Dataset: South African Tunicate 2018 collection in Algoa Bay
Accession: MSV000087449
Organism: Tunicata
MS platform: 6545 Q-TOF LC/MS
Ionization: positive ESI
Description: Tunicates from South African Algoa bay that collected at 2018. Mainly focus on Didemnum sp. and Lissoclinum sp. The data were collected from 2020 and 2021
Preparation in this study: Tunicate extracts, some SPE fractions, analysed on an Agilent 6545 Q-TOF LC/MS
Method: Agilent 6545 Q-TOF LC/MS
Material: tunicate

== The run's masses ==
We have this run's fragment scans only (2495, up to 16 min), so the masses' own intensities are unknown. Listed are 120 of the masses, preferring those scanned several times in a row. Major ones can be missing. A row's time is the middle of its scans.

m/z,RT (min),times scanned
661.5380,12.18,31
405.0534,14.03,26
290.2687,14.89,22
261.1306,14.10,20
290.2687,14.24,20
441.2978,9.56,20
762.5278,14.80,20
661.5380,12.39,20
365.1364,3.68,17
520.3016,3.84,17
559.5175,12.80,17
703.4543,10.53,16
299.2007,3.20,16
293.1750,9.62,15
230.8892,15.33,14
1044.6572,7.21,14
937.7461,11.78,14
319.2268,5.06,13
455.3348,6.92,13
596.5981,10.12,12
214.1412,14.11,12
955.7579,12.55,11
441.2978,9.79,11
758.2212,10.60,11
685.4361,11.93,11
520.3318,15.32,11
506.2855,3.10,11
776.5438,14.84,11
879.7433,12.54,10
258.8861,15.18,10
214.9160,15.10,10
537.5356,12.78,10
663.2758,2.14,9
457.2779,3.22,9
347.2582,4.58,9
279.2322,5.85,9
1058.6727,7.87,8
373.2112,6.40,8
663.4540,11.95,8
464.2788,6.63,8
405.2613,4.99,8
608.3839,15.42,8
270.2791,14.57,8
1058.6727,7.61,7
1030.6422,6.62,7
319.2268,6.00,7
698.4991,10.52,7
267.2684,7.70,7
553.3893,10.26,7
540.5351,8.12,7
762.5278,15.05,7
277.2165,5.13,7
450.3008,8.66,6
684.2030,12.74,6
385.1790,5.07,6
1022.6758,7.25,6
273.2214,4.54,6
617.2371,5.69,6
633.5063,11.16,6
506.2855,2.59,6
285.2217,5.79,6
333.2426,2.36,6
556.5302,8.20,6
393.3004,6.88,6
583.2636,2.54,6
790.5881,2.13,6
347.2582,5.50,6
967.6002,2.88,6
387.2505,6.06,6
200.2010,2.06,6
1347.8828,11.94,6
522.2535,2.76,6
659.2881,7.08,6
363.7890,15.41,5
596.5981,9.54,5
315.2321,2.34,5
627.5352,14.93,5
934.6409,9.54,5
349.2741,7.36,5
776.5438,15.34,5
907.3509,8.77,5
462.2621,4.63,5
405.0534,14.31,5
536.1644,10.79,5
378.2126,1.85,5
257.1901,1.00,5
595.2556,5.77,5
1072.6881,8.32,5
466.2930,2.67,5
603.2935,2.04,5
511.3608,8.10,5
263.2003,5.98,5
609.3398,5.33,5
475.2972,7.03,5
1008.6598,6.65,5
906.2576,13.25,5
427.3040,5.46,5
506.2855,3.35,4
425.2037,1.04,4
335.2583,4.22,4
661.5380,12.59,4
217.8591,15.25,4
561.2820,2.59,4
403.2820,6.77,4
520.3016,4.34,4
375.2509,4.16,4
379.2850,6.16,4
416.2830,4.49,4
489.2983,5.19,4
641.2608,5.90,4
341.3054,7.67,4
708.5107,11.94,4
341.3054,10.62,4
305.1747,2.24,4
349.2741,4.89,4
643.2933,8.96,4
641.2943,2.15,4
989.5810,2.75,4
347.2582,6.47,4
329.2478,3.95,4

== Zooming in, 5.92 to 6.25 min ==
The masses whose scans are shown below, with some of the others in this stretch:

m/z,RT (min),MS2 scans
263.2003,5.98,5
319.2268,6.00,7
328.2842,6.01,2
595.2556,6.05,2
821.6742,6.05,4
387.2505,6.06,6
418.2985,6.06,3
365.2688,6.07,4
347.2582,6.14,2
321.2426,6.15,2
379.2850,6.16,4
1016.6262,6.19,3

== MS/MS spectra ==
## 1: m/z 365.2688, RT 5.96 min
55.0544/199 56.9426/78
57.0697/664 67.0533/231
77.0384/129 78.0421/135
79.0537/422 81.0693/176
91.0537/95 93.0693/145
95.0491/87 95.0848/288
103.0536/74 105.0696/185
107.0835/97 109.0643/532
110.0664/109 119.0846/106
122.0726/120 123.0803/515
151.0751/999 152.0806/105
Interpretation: Ion C22H37O4+, likely [M+H]+ of C22H36O4; structure open.
Peak assignments: 55.0544 C4H7+; 57.0697 C4H9+; 67.0533 C5H7+; 77.0384 C6H5+; 79.0537 C6H7+; 81.0693 C6H9+; 91.0537 C7H7+; 93.0693 C7H9+; 95.0491 C6H7O+; 95.0848 C7H11+; 103.0536 C8H7+; 105.0696 C8H9+; 109.0643 C7H9O+; 119.0846 C9H11+; 122.0726 C8H10O+•; 123.0803 C8H11O+; 151.0751 C9H11O2+

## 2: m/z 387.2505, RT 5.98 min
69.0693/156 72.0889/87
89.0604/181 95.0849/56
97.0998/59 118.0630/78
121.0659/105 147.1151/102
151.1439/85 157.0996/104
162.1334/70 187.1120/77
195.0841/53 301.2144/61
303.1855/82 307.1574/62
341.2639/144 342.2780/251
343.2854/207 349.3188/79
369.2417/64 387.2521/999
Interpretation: Tentative composition C22H36NaO4+.

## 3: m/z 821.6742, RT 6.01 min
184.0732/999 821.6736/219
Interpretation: Composition C45H94N2O8P+; not identified further. Class: Glycerophospholipids.
Peak assignments: 184.0732 C5H15NO4P+; 821.6736 C45H94N2O8P+ (precursor)

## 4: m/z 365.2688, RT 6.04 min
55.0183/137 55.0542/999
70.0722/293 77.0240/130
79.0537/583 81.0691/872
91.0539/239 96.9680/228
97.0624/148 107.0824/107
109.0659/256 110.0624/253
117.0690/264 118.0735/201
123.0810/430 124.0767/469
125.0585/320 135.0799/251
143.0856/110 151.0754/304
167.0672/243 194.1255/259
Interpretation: Composition C22H37O4+; not identified further.
Structure candidates, most likely first: misoprostol, CCCCC(C)(O)CC=CC1C(O)CC(=O)C1CCCCCCC(=O)OC as [M+H-H2O]+: 0.24; CCCCCC1=CCC2C(CC(=O)C2CCCCCCC(=O)OCC)O1 as [M+H]+: 0.03; something else: 0.73
Peak assignments: 55.0183 C3H3O+; 55.0542 C4H7+; 77.0240 C2H5O3+; 79.0537 C6H7+; 81.0691 C6H9+; 91.0539 C7H7+; 117.0690 C9H9+; 123.0810 C8H11O+; 135.0799 C9H11O+; 143.0856 C11H11+; 151.0754 C9H11O2+

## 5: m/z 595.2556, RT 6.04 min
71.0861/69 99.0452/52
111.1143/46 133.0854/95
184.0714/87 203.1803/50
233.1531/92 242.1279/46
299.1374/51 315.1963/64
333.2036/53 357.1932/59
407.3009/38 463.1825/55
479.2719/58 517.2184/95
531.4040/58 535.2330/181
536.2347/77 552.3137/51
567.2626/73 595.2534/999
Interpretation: Mass differences fit CO to 567.2626, C2H4O2 to 535.2330. By mass alone: 71.0861 C5H11+. Formula: undetermined. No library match.

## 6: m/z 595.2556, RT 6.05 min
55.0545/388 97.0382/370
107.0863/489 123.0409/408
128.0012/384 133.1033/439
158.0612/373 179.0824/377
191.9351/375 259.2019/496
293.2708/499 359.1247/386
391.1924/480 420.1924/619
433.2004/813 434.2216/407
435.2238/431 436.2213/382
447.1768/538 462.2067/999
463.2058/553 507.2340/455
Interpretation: Mass differences fit C6H10O5 to 433.2004. By mass alone: 107.0863 C8H11+, 55.0545 C4H7+. Formula: undetermined. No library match.

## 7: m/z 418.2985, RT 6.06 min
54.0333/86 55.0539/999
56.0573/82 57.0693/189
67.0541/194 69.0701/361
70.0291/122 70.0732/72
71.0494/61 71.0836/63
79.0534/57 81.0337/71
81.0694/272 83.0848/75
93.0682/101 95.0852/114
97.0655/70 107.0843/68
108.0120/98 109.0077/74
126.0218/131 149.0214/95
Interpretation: Tentative composition C22H44NO4S+.
Peak assignments: 54.0333 C3H4N+; 55.0539 C4H7+; 57.0693 C4H9+; 67.0541 C5H7+; 69.0701 C5H9+; 70.0291 C3H4NO+; 71.0494 C4H7O+; 79.0534 C6H7+; 81.0337 C5H5O+; 81.0694 C6H9+; 83.0848 C6H11+; 95.0852 C7H11+; 97.0655 C6H9O+; 108.0120 C2H6NO2S+; 126.0218 C2H8NO3S+

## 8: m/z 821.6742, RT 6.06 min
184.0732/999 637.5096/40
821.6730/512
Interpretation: Tentative composition C45H94N2O8P+.
Peak assignments: 184.0732 C5H15NO4P+; 821.6730 C45H94N2O8P+ (precursor)

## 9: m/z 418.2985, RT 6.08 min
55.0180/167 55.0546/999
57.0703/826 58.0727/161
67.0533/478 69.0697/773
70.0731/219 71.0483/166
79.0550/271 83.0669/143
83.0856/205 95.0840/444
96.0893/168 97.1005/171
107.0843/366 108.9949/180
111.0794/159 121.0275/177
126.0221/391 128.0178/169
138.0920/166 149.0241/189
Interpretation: A weak lead: FA 20:1 amide of taurine, C22H43NO4S, [M+H]+.
Peak assignments: 55.0180 C3H3O+; 55.0546 C4H7+; 57.0703 C4H9+; 67.0533 C5H7+; 69.0697 C5H9+; 71.0483 C4H7O+; 79.0550 C6H7+; 83.0856 C6H11+; 97.1005 C7H13+; 108.9949 C2H5O3S+; 111.0794 C7H11O+; 121.0275 C7H5O2+; 126.0221 C2H8NO3S+; 138.0920 C8H12NO+

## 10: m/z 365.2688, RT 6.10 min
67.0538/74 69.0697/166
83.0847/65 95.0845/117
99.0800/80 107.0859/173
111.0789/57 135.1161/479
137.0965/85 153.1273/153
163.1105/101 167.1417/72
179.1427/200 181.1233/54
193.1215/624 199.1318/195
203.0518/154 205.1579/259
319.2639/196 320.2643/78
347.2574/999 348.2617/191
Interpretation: Composition C22H37O4+; not identified further.
Peak assignments: 67.0538 C5H7+; 69.0697 C5H9+; 83.0847 C6H11+; 95.0845 C7H11+; 99.0800 C6H11O+; 107.0859 C8H11+; 135.1161 C10H15+; 137.0965 C9H13O+; 153.1273 C10H17O+; 179.1427 C12H19O+ (loss of C10H18O3); 193.1215 C12H17O2+ (loss of C10H20O2); 199.1318 C11H19O3+ (loss of C11H18O); 205.1579 C14H21O+ (loss of C8H16O3); 319.2639 C21H35O2+ (loss of CH2O2); 347.2574 C22H35O3+ (loss of H2O)

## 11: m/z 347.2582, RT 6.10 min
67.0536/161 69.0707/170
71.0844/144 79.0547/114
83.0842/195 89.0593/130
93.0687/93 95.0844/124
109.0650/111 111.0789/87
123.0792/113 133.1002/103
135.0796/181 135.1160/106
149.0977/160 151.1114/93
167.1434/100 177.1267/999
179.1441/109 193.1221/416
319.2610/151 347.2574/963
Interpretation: Composition C22H35O3+; not identified further.
Structure candidates for C22H38O5 [M+H-2H2O]+, most likely first: misoprostol, CCCCC(C)(O)CC=CC1C(O)CC(=O)C1CCCCCCC(=O)OC: 0.09; something else: 0.91
Peak assignments: 67.0536 C5H7+; 69.0707 C5H9+; 79.0547 C6H7+; 109.0650 C7H9O+; 133.1002 C10H13+; 135.0796 C9H11O+; 135.1160 C10H15+; 151.1114 C10H15O+ (loss of C12H20O2); 167.1434 C11H19O+ (loss of C11H16O2); 177.1267 C12H17O+ (loss of C10H18O2); 193.1221 C12H17O2+ (loss of C10H18O); 347.2574 C22H35O3+ (precursor)

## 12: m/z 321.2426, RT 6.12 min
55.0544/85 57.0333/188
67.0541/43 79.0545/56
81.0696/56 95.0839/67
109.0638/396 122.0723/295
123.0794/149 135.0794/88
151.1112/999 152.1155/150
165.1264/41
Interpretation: Composition C20H33O3+; not identified further.
Structure candidates for C20H32O3 [M+H]+, most likely first: 11-(3,4-dimethyl-5-propylfuran-2-yl)undec-10-enoic acid, CCCc1oc(C=CCCCCCCCCC(=O)O)c(C)c1C: 0.50; something else: 0.50
Peak assignments: 55.0544 C4H7+; 57.0333 C3H5O+; 67.0541 C5H7+; 79.0545 C6H7+; 81.0696 C6H9+; 109.0638 C7H9O+; 122.0723 C8H10O+•; 123.0794 C8H11O+ (loss of C12H22O2); 135.0794 C9H11O+ (loss of C11H22O2); 151.1112 C10H15O+ (loss of C10H18O2); 165.1264 C11H17O+ (loss of C9H16O2)

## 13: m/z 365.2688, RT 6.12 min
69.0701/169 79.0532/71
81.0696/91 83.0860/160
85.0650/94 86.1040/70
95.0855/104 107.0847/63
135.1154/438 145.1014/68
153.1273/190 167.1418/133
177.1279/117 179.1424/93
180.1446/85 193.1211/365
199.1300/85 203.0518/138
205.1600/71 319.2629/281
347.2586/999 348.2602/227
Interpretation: Composition C22H37O4+; not identified further.
Structure candidates for C22H36O4 [M+H]+, most likely first: 2-[(Z)-hexadec-10-enoyl]-3,4-dihydroxycyclohex-2-en-1-one, CCCCCC=CCCCCCCCCC(=O)C1=C(O)C(O)CCC1=O: 0.10; 2-[(E)-hexadec-14-enoyl]-3,6-dihydroxycyclohex-2-en-1-one, CC=CCCCCCCCCCCCCC(=O)C1=C(O)CCC(O)C1=O: 0.04; CCCCCC=CCCCCCCCCC(=O)C1=C(O)CCC(O)C1=O: 0.03; something else: 0.83
Peak assignments: 69.0701 C5H9+; 79.0532 C6H7+; 81.0696 C6H9+; 83.0860 C6H11+; 85.0650 C5H9O+; 95.0855 C7H11+; 107.0847 C8H11+; 145.1014 C11H13+; 153.1273 C10H17O+; 177.1279 C12H17O+ (loss of C10H20O3); 179.1424 C12H19O+ (loss of C10H18O3); 193.1211 C12H17O2+ (loss of C10H20O2); 319.2629 C21H35O2+ (loss of CH2O2); 347.2586 C22H35O3+ (loss of H2O)

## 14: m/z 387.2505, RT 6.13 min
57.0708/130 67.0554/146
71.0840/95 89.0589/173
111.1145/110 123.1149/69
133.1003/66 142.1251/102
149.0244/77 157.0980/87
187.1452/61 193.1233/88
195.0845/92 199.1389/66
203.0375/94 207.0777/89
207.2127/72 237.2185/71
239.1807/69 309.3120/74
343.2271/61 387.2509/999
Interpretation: Tentative composition C22H36NaO4+.

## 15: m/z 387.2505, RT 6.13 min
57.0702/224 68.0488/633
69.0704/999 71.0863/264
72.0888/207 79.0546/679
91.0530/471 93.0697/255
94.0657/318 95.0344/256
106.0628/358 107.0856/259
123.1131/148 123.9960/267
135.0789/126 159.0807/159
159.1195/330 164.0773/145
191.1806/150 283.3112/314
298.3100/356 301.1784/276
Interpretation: Tentative composition C22H36NaO4+.

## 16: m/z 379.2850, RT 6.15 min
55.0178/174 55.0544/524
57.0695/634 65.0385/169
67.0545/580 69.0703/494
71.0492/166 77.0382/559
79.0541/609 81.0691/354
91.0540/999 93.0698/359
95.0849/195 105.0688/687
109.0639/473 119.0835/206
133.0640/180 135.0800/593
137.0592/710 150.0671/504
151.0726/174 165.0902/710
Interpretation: Ion C23H39O4+, likely [M+H]+ of C23H38O4; structure open.
Peak assignments: 55.0178 C3H3O+; 55.0544 C4H7+; 57.0695 C4H9+; 65.0385 C5H5+; 67.0545 C5H7+; 69.0703 C5H9+; 71.0492 C4H7O+; 77.0382 C6H5+; 79.0541 C6H7+; 81.0691 C6H9+; 91.0540 C7H7+; 93.0698 C7H9+; 95.0849 C7H11+; 105.0688 C8H9+; 109.0639 C7H9O+; 133.0640 C9H9O+; 135.0800 C9H11O+; 137.0592 C8H9O2+; 150.0671 C9H10O2+•; 165.0902 C10H13O2+

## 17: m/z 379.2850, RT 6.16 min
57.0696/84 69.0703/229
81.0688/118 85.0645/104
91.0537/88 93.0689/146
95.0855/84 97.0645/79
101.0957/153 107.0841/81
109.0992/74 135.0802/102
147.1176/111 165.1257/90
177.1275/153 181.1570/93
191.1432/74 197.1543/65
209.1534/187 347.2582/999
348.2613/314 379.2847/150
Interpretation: Composition C23H39O4+; not identified further.
Peak assignments: 57.0696 C4H9+; 69.0703 C5H9+; 85.0645 C5H9O+; 91.0537 C7H7+; 93.0689 C7H9+; 95.0855 C7H11+; 97.0645 C6H9O+; 101.0957 C6H13O+; 135.0802 C9H11O+; 147.1176 C11H15+; 177.1275 C12H17O+; 191.1432 C13H19O+ (loss of C10H20O3); 197.1543 C12H21O2+ (loss of C11H18O2); 209.1534 C13H21O2+ (loss of C10H18O2); 347.2582 C22H35O3+ (loss of CH4O); 379.2847 C23H39O4+ (precursor)

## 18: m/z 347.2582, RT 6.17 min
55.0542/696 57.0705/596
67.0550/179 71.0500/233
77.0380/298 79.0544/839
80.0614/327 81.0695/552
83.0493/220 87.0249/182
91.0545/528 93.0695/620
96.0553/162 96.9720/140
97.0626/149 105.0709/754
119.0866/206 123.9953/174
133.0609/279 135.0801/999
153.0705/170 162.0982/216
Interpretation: Composition C22H35O3+; not identified further.
Peak assignments: 55.0542 C4H7+; 57.0705 C4H9+; 67.0550 C5H7+; 71.0500 C4H7O+; 77.0380 C6H5+; 79.0544 C6H7+; 81.0695 C6H9+; 83.0493 C5H7O+; 91.0545 C7H7+; 93.0695 C7H9+; 135.0801 C9H11O+; 153.0705 C12H9+

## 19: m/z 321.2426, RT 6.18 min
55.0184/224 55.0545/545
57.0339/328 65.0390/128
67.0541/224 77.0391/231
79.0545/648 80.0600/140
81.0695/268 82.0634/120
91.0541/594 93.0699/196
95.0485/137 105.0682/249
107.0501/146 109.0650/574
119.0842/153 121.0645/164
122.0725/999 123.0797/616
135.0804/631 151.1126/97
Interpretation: Ion C20H33O3+, likely [M+H]+ of C20H32O3; structure open.
Peak assignments: 55.0184 C3H3O+; 55.0545 C4H7+; 57.0339 C3H5O+; 65.0390 C5H5+; 67.0541 C5H7+; 77.0391 C6H5+; 79.0545 C6H7+; 81.0695 C6H9+; 91.0541 C7H7+; 93.0699 C7H9+; 95.0485 C6H7O+; 109.0650 C7H9O+; 121.0645 C8H9O+; 122.0725 C8H10O+•; 123.0797 C8H11O+ (loss of C12H22O2); 135.0804 C9H11O+ (loss of C11H22O2); 151.1126 C10H15O+ (loss of C10H18O2)

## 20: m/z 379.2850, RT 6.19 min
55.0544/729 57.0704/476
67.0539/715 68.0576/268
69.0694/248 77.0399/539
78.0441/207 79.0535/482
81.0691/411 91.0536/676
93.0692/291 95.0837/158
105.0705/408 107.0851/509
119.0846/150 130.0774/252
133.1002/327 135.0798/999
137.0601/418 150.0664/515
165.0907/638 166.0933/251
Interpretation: Ion C23H39O4+, likely [M+H]+ of C23H38O4; structure open.
Peak assignments: 55.0544 C4H7+; 57.0704 C4H9+; 67.0539 C5H7+; 69.0694 C5H9+; 79.0535 C6H7+; 81.0691 C6H9+; 91.0536 C7H7+; 93.0692 C7H9+; 105.0705 C8H9+; 107.0851 C8H11+; 119.0846 C9H11+; 130.0774 C10H10+•; 133.1002 C10H13+; 135.0798 C9H11O+; 137.0601 C8H9O2+; 165.0907 C10H13O2+

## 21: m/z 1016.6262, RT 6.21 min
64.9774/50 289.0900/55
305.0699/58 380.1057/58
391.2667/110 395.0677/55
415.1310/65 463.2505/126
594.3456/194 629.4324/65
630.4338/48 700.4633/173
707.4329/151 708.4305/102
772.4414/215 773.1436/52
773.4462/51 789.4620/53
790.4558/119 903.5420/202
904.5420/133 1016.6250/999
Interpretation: Ion C50H87N7NaO13+, likely [M+Na]+ of C50H87N7O13; structure open.

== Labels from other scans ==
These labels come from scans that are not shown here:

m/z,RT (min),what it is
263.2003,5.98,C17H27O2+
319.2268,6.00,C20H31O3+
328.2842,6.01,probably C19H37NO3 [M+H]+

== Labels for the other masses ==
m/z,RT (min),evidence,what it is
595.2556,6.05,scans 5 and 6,unknown
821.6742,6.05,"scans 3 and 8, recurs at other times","C45H94N2O8P+ (perhaps background, or a peak's tail)"
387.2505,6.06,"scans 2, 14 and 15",tentatively C22H36NaO4+
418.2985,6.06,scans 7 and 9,"tentatively FA 20:1 amide of taurine, C22H43NO4S [M+H]+"
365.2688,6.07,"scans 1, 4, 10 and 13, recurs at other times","probably C22H36O4 [M+H]+ (perhaps background, or a peak's tail)"
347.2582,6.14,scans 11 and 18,C22H35O3+
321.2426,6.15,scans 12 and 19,probably C20H32O3 [M+H]+
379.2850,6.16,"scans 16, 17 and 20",probably C23H38O4 [M+H]+
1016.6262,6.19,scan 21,probably C50H87N7O13 [M+Na]+